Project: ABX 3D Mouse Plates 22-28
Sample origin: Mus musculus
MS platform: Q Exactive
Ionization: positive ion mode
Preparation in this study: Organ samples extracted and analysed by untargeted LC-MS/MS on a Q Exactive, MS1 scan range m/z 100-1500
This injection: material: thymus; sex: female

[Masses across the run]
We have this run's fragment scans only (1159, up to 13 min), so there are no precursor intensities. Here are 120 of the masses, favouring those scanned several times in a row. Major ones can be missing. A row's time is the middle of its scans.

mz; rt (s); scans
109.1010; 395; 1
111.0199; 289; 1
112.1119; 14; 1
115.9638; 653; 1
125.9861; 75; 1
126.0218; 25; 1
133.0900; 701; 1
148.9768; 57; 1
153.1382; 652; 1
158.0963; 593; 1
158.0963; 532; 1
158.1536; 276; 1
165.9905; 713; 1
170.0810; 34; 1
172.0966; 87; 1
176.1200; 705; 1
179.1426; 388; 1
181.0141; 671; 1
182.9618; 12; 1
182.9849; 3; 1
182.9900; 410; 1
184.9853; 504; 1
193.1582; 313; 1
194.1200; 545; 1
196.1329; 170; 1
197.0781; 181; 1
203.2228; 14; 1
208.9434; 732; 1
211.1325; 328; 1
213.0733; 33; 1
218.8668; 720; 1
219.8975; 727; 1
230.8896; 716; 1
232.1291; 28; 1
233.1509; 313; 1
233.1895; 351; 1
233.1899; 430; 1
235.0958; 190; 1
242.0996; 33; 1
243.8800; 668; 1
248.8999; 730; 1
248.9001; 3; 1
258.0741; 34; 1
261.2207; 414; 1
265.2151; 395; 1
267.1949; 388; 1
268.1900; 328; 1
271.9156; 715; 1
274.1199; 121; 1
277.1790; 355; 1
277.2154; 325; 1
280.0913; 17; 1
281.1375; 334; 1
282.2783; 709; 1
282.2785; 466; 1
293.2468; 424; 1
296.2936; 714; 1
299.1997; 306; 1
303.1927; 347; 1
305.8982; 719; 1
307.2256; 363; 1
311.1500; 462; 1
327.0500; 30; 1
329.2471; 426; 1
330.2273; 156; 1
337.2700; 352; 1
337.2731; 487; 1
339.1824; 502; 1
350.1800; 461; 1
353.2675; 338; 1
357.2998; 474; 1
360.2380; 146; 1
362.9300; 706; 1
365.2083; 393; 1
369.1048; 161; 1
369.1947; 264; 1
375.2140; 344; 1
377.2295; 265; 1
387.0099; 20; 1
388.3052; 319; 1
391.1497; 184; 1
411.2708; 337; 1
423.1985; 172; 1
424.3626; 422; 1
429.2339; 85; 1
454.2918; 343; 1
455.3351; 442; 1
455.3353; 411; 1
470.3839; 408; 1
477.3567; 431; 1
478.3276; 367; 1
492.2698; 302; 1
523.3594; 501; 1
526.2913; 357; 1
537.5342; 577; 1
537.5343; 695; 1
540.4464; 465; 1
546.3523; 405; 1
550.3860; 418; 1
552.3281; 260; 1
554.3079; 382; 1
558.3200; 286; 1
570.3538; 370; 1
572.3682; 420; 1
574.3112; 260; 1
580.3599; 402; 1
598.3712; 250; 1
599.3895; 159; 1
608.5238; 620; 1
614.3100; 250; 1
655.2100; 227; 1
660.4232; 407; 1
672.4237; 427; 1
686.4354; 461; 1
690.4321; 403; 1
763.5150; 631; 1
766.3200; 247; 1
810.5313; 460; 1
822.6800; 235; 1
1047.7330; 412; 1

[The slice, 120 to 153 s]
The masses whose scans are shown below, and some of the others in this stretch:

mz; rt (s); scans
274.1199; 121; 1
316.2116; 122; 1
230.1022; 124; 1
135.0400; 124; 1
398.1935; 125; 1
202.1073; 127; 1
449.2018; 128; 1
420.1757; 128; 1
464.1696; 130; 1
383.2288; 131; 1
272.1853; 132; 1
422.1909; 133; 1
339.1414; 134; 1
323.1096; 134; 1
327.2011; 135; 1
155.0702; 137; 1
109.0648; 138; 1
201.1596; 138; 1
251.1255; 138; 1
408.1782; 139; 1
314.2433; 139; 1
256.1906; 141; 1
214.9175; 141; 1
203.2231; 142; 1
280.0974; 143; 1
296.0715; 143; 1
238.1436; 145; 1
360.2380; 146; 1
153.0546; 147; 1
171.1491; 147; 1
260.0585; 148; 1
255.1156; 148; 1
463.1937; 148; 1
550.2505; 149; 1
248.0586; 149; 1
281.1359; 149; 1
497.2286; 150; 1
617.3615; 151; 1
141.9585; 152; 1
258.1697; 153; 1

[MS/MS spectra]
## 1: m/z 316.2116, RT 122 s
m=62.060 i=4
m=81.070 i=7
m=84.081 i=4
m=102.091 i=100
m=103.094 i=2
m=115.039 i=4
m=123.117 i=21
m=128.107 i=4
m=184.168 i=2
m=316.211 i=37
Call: Ion C16H30NO5+, likely [M+H]+ of C16H29NO5; structure open.
Peak formulas, by exact mass:
62.060 C2H8NO+
81.070 C6H9+
84.081 C5H10N+
102.091 C5H12NO+
115.039 C5H7O3+
123.117 C9H15+ (loss of C7H15NO5)
316.211 C16H30NO5+ precursor
Structure candidates for C16H29NO5 [M+H]+, most likely first:
COC(=O)CCC(=O)OCCN1C(C)(C)CC(O)CC1(C)C 11%
CC1(C)CC(OC(=O)CCCC(=O)O)CC(C)(C)N1CCO (in silico) 3%
COC(=O)CCC(=O)OC1CC(C)(C)N(CCO)C(C)(C)C1 (in silico) 3%
not listed 83%

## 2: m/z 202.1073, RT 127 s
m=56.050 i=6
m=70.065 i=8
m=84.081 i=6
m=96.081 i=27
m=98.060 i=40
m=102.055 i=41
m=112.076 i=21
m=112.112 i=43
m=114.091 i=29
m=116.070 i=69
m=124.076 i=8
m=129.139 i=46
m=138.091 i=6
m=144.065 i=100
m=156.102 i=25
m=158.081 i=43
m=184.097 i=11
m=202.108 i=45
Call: Ion C9H16NO4+, likely [M+H]+ of C9H15NO4; structure open. Likely class: Carboxylic acids and derivatives.
Peak formulas, by exact mass:
56.050 C3H6N+ (loss of C6H10O4)
70.065 C4H8N+ (loss of C5H8O4)
84.081 C5H10N+ (loss of C4H6O4)
96.081 C6H10N+ (loss of C3H6O4)
98.060 C5H8NO+ (loss of C4H8O3)
102.055 C4H8NO2+ (loss of C5H8O2)
112.076 C6H10NO+ (loss of C3H6O3)
112.112 C7H14N+ (loss of C2H2O4)
114.091 C6H12NO+ (loss of C3H4O3)
116.070 C5H10NO2+ (loss of C4H6O2)
124.076 C7H10NO+ (loss of C2H6O3)
138.091 C8H12NO+ (loss of CH2O2 + H2O)
144.065 C6H10NO3+ (loss of C3H6O)
156.102 C8H14NO2+ (loss of CH2O2)
158.081 C7H12NO3+ (loss of C2H4O)
184.097 C9H14NO3+ (loss of H2O)
202.108 C9H16NO4+ precursor
Structure candidates for C9H15NO4 [M+H]+, most likely first:
CC(=O)CC(C)NC(C(C)=O)C(=O)O (in silico) 18%
not listed 82%

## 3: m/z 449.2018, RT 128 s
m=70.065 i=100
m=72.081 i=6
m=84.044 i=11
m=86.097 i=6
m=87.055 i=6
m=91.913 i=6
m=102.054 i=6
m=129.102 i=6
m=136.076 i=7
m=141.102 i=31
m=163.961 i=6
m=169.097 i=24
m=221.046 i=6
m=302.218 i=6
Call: Ion C21H29N4O7+, likely [M+H]+ of C21H28N4O7; structure open. Likely class: Polypeptides.
Peak formulas, by exact mass:
70.065 C4H8N+
72.081 C4H10N+
84.044 C4H6NO+
86.097 C5H12N+
87.055 C3H7N2O+
102.054 C4H8NO2+
129.102 C6H13N2O+
136.076 C8H10NO+
141.102 C7H13N2O+
169.097 C8H13N2O2+
Structure candidates for C21H28N4O7 [M+H]+, most likely first:
CC(NC(=O)C1CCCN1)C(=O)NC(CC(=O)O)C(=O)NC(Cc1ccccc1)C(=O)O (in silico) 15%
CC(N)C(=O)N1CCCC1C(=O)NC(CC(=O)O)C(=O)NC(Cc1ccccc1)C(=O)O (in silico) 9%
not listed 76%

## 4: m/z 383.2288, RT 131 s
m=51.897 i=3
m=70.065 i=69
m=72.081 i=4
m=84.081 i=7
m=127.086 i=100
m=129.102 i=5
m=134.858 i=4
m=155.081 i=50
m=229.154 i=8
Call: Ion C18H31N4O5+, likely [M+H]+ of C18H30N4O5; structure open.
Peak formulas, by exact mass:
70.065 C4H8N+
72.081 C4H10N+
84.081 C5H10N+
127.086 C6H11N2O+
129.102 C6H13N2O+
155.081 C7H11N2O2+
229.154 C11H21N2O3+ (loss of C7H10N2O2)
Structure candidates for C18H30N4O5 [M+H]+, most likely first:
CC(C)CC(NC(=O)C1CCCN1C(=O)C1CCCN1C(=O)CN)C(=O)O (in silico) 10%
CCC(C)C(NC(=O)C1CCCN1C(=O)C1CCCN1C(=O)CN)C(=O)O (in silico) 6%
not listed 84%

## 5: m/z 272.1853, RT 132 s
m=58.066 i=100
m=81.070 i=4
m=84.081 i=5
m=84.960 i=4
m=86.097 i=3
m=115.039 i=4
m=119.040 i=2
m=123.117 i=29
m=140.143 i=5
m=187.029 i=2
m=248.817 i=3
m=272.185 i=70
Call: Ion C14H26NO4+, likely [M+H]+ of C14H25NO4; structure open.
Peak formulas, by exact mass:
58.066 C3H8N+
84.081 C5H10N+ (loss of C9H16O4)
115.039 C5H7O3+ (loss of C9H19NO)
123.117 C9H15+ (loss of C5H11NO4)
140.143 C9H18N+ (loss of C5H8O4)
272.185 C14H26NO4+ precursor
Structure candidates for C14H25NO4 [M+H]+, most likely first:
COC(=O)CCC(=O)OC1CC(C)(C)NC(C)(C)C1 25%
CC1(C)CC(OC(=O)CCCC(=O)O)CC(C)(C)N1 23%
CC(CC(=O)OC1CC(C)(C)NC(C)(C)C1)C(=O)O 4%
not listed 48%

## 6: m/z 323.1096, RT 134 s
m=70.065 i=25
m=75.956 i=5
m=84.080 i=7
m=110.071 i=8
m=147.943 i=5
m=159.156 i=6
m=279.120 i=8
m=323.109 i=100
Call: Precursor loses CO2 to 279.120. Low-mass fragments fit 110.071 C5H8N3+, 84.080 C5H10N+, 70.065 C4H8N+. Possible markers: 110.071 (histidine immonium), 84.080 (lysine or pipecolate immonium), 70.065 (proline immonium). Candidate ion formulas, none certain: C12H15N6O5+, score 0.26. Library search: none.

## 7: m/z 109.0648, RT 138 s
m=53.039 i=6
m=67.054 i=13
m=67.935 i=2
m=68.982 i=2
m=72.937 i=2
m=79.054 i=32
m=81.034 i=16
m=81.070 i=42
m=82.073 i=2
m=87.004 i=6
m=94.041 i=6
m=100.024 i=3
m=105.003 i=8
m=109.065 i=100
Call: Ion C7H9O+, likely [M+H]+ of C7H8O; structure open.
Peak formulas, by exact mass:
53.039 C4H5+ (loss of C3H4O)
67.054 C5H7+ (loss of C2H2O)
79.054 C6H7+ (loss of CH2O)
81.034 C5H5O+ (loss of C2H4)
81.070 C6H9+ (loss of CO)
94.041 C6H6O+•
109.065 C7H9O+ precursor

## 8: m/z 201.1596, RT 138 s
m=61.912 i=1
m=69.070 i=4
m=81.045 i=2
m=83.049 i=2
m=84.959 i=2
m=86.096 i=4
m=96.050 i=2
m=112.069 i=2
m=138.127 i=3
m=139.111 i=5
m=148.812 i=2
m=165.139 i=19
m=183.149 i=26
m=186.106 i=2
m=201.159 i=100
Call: Ion C10H21N2O2+, likely [M+H]+ of C10H20N2O2; structure open.
Peak formulas, by exact mass:
69.070 C5H9+ (loss of C5H12N2O2)
81.045 C4H5N2+
83.049 C5H7O+ (loss of C5H14N2O)
86.096 C5H12N+ (loss of C5H9NO2)
138.127 C9H16N+ (loss of CH5NO2)
139.111 C9H15O+ (loss of CH6N2O)
165.139 C10H17N2+ (loss of 2 H2O)
183.149 C10H19N2O+ (loss of H2O)
201.159 C10H21N2O2+ precursor

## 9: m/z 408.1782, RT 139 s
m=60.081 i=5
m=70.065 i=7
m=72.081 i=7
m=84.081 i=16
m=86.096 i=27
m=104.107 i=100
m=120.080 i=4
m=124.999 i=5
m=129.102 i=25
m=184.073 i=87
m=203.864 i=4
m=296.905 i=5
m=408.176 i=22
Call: Formula C17H22FN7O4 ([M+H]+), rings plus double bonds: 10. No structure assigned.
Peak formulas, by exact mass:
60.081 C3H10N+
70.065 C4H8N+
72.081 C4H10N+
84.081 C5H10N+
86.096 C5H12N+
104.107 C5H14NO+
129.102 C6H13N2O+
408.176 C17H23FN7O4+ precursor

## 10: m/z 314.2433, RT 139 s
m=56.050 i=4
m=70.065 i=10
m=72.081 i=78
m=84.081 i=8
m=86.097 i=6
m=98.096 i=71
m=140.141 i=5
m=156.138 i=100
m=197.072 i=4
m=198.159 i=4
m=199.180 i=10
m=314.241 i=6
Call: Ion formula probably C16H32N3O3+.
Peak formulas, by exact mass:
70.065 C4H8N+
72.081 C4H10N+
84.081 C5H10N+
86.097 C5H12N+
98.096 C6H12N+
156.138 C9H18NO+ (loss of C7H14N2O2)
198.159 C10H20N3O+ (loss of C6H12O2)
199.180 C11H23N2O+ (loss of C5H9NO2)
314.241 C16H32N3O3+ precursor

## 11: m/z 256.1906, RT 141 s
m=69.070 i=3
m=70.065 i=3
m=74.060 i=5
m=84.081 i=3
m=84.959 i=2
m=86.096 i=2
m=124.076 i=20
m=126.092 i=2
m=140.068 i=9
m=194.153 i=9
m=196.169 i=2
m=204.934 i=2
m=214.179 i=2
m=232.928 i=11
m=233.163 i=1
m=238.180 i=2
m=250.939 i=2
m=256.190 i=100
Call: Low-mass fragments fit 124.076 C7H10NO+, 86.096 C5H12N+, 84.081 C5H10N+, 74.060 C3H8NO+, 70.065 C4H8N+, 69.070 C5H9+. No confident formula. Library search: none.

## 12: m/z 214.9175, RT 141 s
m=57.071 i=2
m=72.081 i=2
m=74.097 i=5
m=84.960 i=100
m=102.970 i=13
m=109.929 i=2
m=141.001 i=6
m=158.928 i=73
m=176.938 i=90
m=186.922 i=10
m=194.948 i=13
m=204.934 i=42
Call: Reads as inorganic or metal-containing ion.

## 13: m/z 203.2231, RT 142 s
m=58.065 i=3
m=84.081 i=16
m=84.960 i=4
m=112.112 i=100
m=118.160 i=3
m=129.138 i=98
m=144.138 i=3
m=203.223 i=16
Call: Spermine, NCCCNCCCCNCCCN; C10H26N4, [M+H]+. No standard was run.
Peak formulas, by exact mass:
84.081 C5H10N+
129.138 C7H17N2+ (loss of C3H10N2)
203.223 C10H27N4+ precursor
Structure candidates for C10H26N4 [M+H]+, most likely first:
Spermine, NCCCNCCCCNCCCN 92%
not listed 8%

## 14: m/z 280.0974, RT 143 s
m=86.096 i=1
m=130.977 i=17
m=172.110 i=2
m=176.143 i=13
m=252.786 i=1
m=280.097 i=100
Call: [M+Na]+ of C12H19NO3S; best candidate, uncertain: CN(CCCc1ccccc1)CCS(=O)(=O)O.
Peak formulas, by exact mass:
86.096 C5H12N+ (loss of C7H7NaO3S)
130.977 C2H4NaO3S+ (loss of C10H15N)
172.110 C10H15NNa+ (loss of C2H4O3S)
176.143 C12H18N+ (loss of HNaO3S)
280.097 C12H19NNaO3S+ precursor
Structure candidates for C12H19NO3S [M+Na]+, most likely first:
CN(CCCc1ccccc1)CCS(=O)(=O)O 56%
not listed 44%

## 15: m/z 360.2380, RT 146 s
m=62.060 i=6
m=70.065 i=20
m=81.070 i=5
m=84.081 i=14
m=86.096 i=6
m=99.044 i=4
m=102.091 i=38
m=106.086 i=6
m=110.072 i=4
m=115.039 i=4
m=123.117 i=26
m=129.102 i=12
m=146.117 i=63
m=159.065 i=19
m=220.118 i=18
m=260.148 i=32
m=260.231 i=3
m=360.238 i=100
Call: Ion C18H34NO6+, likely [M+H]+ of C18H33NO6; structure open.
Peak formulas, by exact mass:
62.060 C2H8NO+
70.065 C4H8N+
81.070 C6H9+
84.081 C5H10N+
86.096 C5H12N+
99.044 C5H7O2+
102.091 C5H12NO+
106.086 C4H12NO2+
115.039 C5H7O3+
123.117 C9H15+
146.117 C7H16NO2+
159.065 C7H11O4+
220.118 C9H18NO5+ (loss of C9H16O)
260.148 C12H22NO5+ (loss of C6H12O)
360.238 C18H34NO6+ precursor
Structure candidates for C18H33NO6 [M+H]+, most likely first:
COC(=O)CCC(=O)OCCOCCN1C(C)(C)CC(O)CC1(C)C (in silico) 13%
COC(=O)CCC(=O)OC1CC(C)(C)N(OCC(C)(C)O)C(C)(C)C1 7%
not listed 80%

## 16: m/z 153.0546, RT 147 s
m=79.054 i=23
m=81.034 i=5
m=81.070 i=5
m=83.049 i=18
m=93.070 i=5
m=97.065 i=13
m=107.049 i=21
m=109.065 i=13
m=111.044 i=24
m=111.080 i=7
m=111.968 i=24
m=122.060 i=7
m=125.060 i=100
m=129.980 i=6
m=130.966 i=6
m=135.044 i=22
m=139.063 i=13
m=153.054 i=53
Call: Composition C8H9O3+; not identified further.
Peak formulas, by exact mass:
79.054 C6H7+ (loss of C2H2O3)
81.034 C5H5O+ (loss of C3H4O2)
81.070 C6H9+ (loss of C2O3)
83.049 C5H7O+ (loss of C3H2O2)
97.065 C6H9O+ (loss of C2O2)
107.049 C7H7O+ (loss of CH2O2)
109.065 C7H9O+ (loss of CO2)
111.044 C6H7O2+ (loss of C2H2O)
125.060 C7H9O2+ (loss of CO)
135.044 C8H7O2+ (loss of H2O)
153.054 C8H9O3+ precursor

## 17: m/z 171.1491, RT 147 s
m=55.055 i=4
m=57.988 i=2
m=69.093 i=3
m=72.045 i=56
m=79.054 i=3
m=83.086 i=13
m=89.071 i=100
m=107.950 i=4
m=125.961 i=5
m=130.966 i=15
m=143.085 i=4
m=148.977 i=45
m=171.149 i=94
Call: [M+H]+ of C9H18N2O; best candidate, uncertain: 3-Cyclohexyl-1,1-dimethylurea, CN(C)C(=O)NC1CCCCC1.
Peak formulas, by exact mass:
72.045 C3H6NO+ (loss of C6H13N)
83.086 C6H11+ (loss of C3H8N2O)
89.071 C3H9N2O+ (loss of C6H10)
171.149 C9H19N2O+ precursor
Structure candidates for C9H18N2O [M+H]+, most likely first:
3-Cyclohexyl-1,1-dimethylurea, CN(C)C(=O)NC1CCCCC1 58%
not listed 42%

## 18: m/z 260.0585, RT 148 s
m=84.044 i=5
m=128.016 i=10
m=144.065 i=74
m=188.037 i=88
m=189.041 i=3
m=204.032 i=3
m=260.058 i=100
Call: Ion C10H14NO5S+; neutral C10H13NO5S, RDBE 5; structure open.
Peak formulas, by exact mass:
84.044 C4H6NO+ (loss of C6H8O4S)
128.016 C5H6NOS+ (loss of C5H8O4)
144.065 C6H10NO3+ (loss of C4H4O2S)
188.037 C7H10NO3S+ (loss of C3H4O2)
260.058 C10H14NO5S+ precursor

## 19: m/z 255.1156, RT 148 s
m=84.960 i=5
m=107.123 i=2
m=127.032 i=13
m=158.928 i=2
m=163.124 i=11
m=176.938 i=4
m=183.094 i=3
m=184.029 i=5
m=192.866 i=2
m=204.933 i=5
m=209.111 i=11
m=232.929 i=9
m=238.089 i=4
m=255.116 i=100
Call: Ion formula probably C12H19N2O2S+.
Peak formulas, by exact mass:
127.032 C5H7N2S+ (loss of C7H12O2)
163.124 C10H15N2+ (loss of C2H4O2S)
183.094 C9H15N2S+ (loss of C3H4O2)
184.029 C7H8N2O2S+•
209.111 C11H17N2S+ (loss of CH2O2)
238.089 C12H16NO2S+ (loss of NH3)
255.116 C12H19N2O2S+ precursor

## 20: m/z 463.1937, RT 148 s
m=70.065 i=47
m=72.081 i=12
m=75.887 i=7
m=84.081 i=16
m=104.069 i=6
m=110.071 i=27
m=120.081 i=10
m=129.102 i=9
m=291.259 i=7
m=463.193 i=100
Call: Low-mass fragments fit 120.081 C8H10N+, 110.071 C5H8N3+, 84.081 C5H10N+, 72.081 C4H10N+, 70.065 C4H8N+. Possible markers: 120.081 (phenylalanine immonium), 110.071 (histidine immonium), 84.081 (lysine or pipecolate immonium). No confident formula. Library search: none.

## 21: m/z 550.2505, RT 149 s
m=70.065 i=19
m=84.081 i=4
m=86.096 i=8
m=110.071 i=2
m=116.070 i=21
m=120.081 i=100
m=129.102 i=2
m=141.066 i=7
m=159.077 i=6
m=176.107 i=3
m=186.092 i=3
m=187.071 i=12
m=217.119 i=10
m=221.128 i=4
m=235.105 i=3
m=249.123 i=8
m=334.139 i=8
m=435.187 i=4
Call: Ion C25H36N5O9+, likely [M+H]+ of C25H35N5O9; structure open.
Peak formulas, by exact mass:
70.065 C4H8N+
86.096 C5H12N+
116.070 C5H10NO2+
120.081 C8H10N+
141.066 C6H9N2O2+
159.077 C6H11N2O3+
187.071 C7H11N2O4+
217.119 C9H17N2O4+
249.123 C13H17N2O3+
334.139 C16H20N3O5+

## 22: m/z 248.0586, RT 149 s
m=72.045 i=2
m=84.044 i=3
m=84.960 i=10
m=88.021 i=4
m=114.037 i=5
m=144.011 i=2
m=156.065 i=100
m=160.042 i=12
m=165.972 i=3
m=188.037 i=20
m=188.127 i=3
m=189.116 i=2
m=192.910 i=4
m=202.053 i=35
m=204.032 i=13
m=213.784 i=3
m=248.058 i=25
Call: Ion C9H14NO5S+; neutral C9H13NO5S, RDBE 4; structure open.
Peak formulas, by exact mass:
114.037 C5H8NS+ (loss of C4H6O5)
156.065 C7H10NO3+ (loss of C2H4O2S)
160.042 C6H10NO2S+ (loss of C3H4O3)
188.037 C7H10NO3S+ (loss of C2H4O2)
202.053 C8H12NO3S+ (loss of CH2O2)
204.032 C7H10NO4S+ (loss of C2H4O)
248.058 C9H14NO5S+ precursor

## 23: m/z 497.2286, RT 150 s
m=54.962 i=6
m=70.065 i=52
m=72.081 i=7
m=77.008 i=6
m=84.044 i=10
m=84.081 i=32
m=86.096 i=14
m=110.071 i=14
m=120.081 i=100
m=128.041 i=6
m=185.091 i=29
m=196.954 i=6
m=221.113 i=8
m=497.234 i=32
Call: Low-mass fragments fit 120.081 C8H10N+, 110.071 C5H8N3+, 86.096 C5H12N+, 84.081 C5H10N+, 84.044 C4H6NO+, 72.081 C4H10N+, 70.065 C4H8N+. Possible markers: 120.081 (phenylalanine immonium), 84.081 (lysine or pipecolate immonium), 70.065 (proline immonium). No confident formula. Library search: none.

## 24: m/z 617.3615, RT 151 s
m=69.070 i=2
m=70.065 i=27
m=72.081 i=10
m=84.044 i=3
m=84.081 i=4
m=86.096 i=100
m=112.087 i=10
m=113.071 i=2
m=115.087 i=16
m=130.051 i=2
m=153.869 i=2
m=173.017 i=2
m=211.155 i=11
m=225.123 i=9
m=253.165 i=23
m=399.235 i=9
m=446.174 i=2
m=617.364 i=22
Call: Ion C26H49N8O9+, likely [M+H]+ of C26H48N8O9; structure open. Likely class: Carboxylic acids and derivatives.
Peak formulas, by exact mass:
70.065 C4H8N+
72.081 C4H10N+
86.096 C5H12N+
112.087 C5H10N3+
115.087 C5H11N2O+
211.155 C10H19N4O+
225.123 C11H17N2O3+
617.364 C26H49N8O9+ precursor

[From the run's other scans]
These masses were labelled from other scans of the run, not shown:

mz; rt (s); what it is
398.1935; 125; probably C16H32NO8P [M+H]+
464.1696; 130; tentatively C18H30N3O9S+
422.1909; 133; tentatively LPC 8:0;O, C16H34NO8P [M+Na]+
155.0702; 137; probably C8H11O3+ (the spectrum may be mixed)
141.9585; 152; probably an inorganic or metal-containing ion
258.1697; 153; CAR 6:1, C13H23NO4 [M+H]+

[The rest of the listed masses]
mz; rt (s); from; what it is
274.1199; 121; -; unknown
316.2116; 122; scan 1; probably C16H29NO5 [M+H]+
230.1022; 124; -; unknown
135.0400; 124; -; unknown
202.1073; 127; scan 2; probably C9H15NO4 [M+H]+
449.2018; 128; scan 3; probably C21H28N4O7 [M+H]+
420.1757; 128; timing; probably [M+Na]+ of the molecule that gives 398.1935 (C16H32NO8P)
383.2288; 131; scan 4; probably C18H30N4O5 [M+H]+
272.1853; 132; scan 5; probably C14H25NO4 [M+H]+
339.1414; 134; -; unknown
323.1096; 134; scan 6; unknown
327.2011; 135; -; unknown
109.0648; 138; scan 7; probably C7H8O [M+H]+
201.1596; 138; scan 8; probably C10H20N2O2 [M+H]+
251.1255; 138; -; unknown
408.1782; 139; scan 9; probably C17H22FN7O4 [M+H]+
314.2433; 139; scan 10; tentatively C16H32N3O3+
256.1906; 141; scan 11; unknown
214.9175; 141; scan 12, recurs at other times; probably an inorganic or metal-containing ion (perhaps background, or a peak's tail)
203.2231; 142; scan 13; Spermine, C10H26N4 [M+H]+
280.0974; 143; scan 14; tentatively CN(CCCc1ccccc1)CCS(=O)(=O)O, C12H19NO3S [M+Na]+
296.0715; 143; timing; probably [M+K]+ of the molecule that gives 280.0974 (tentatively CN(CCCc1ccccc1)CCS(=O)(=O)O)
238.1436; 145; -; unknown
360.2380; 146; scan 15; probably C18H33NO6 [M+H]+
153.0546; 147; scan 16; C8H9O3+
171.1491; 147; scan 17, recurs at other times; tentatively 3-Cyclohexyl-1,1-dimethylurea, C9H18N2O [M+H]+ (perhaps background, or a peak's tail)
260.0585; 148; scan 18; C10H14NO5S+
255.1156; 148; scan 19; tentatively C12H19N2O2S+
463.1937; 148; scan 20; unknown
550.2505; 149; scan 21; probably C25H35N5O9 [M+H]+
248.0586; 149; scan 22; C9H14NO5S+
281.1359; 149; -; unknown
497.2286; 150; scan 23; unknown
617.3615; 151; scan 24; probably C26H48N8O9 [M+H]+

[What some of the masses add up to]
- At 125 s, 2 masses probably come from one molecule, C16H32NO8P: 398.1935 [M+H]+ and 420.1757 [M+Na]+.
- At 143 s, 2 masses probably come from one molecule, tentatively CN(CCCc1ccccc1)CCS(=O)(=O)O (C12H19NO3S): 280.0974 [M+Na]+ and 296.0715 [M+K]+.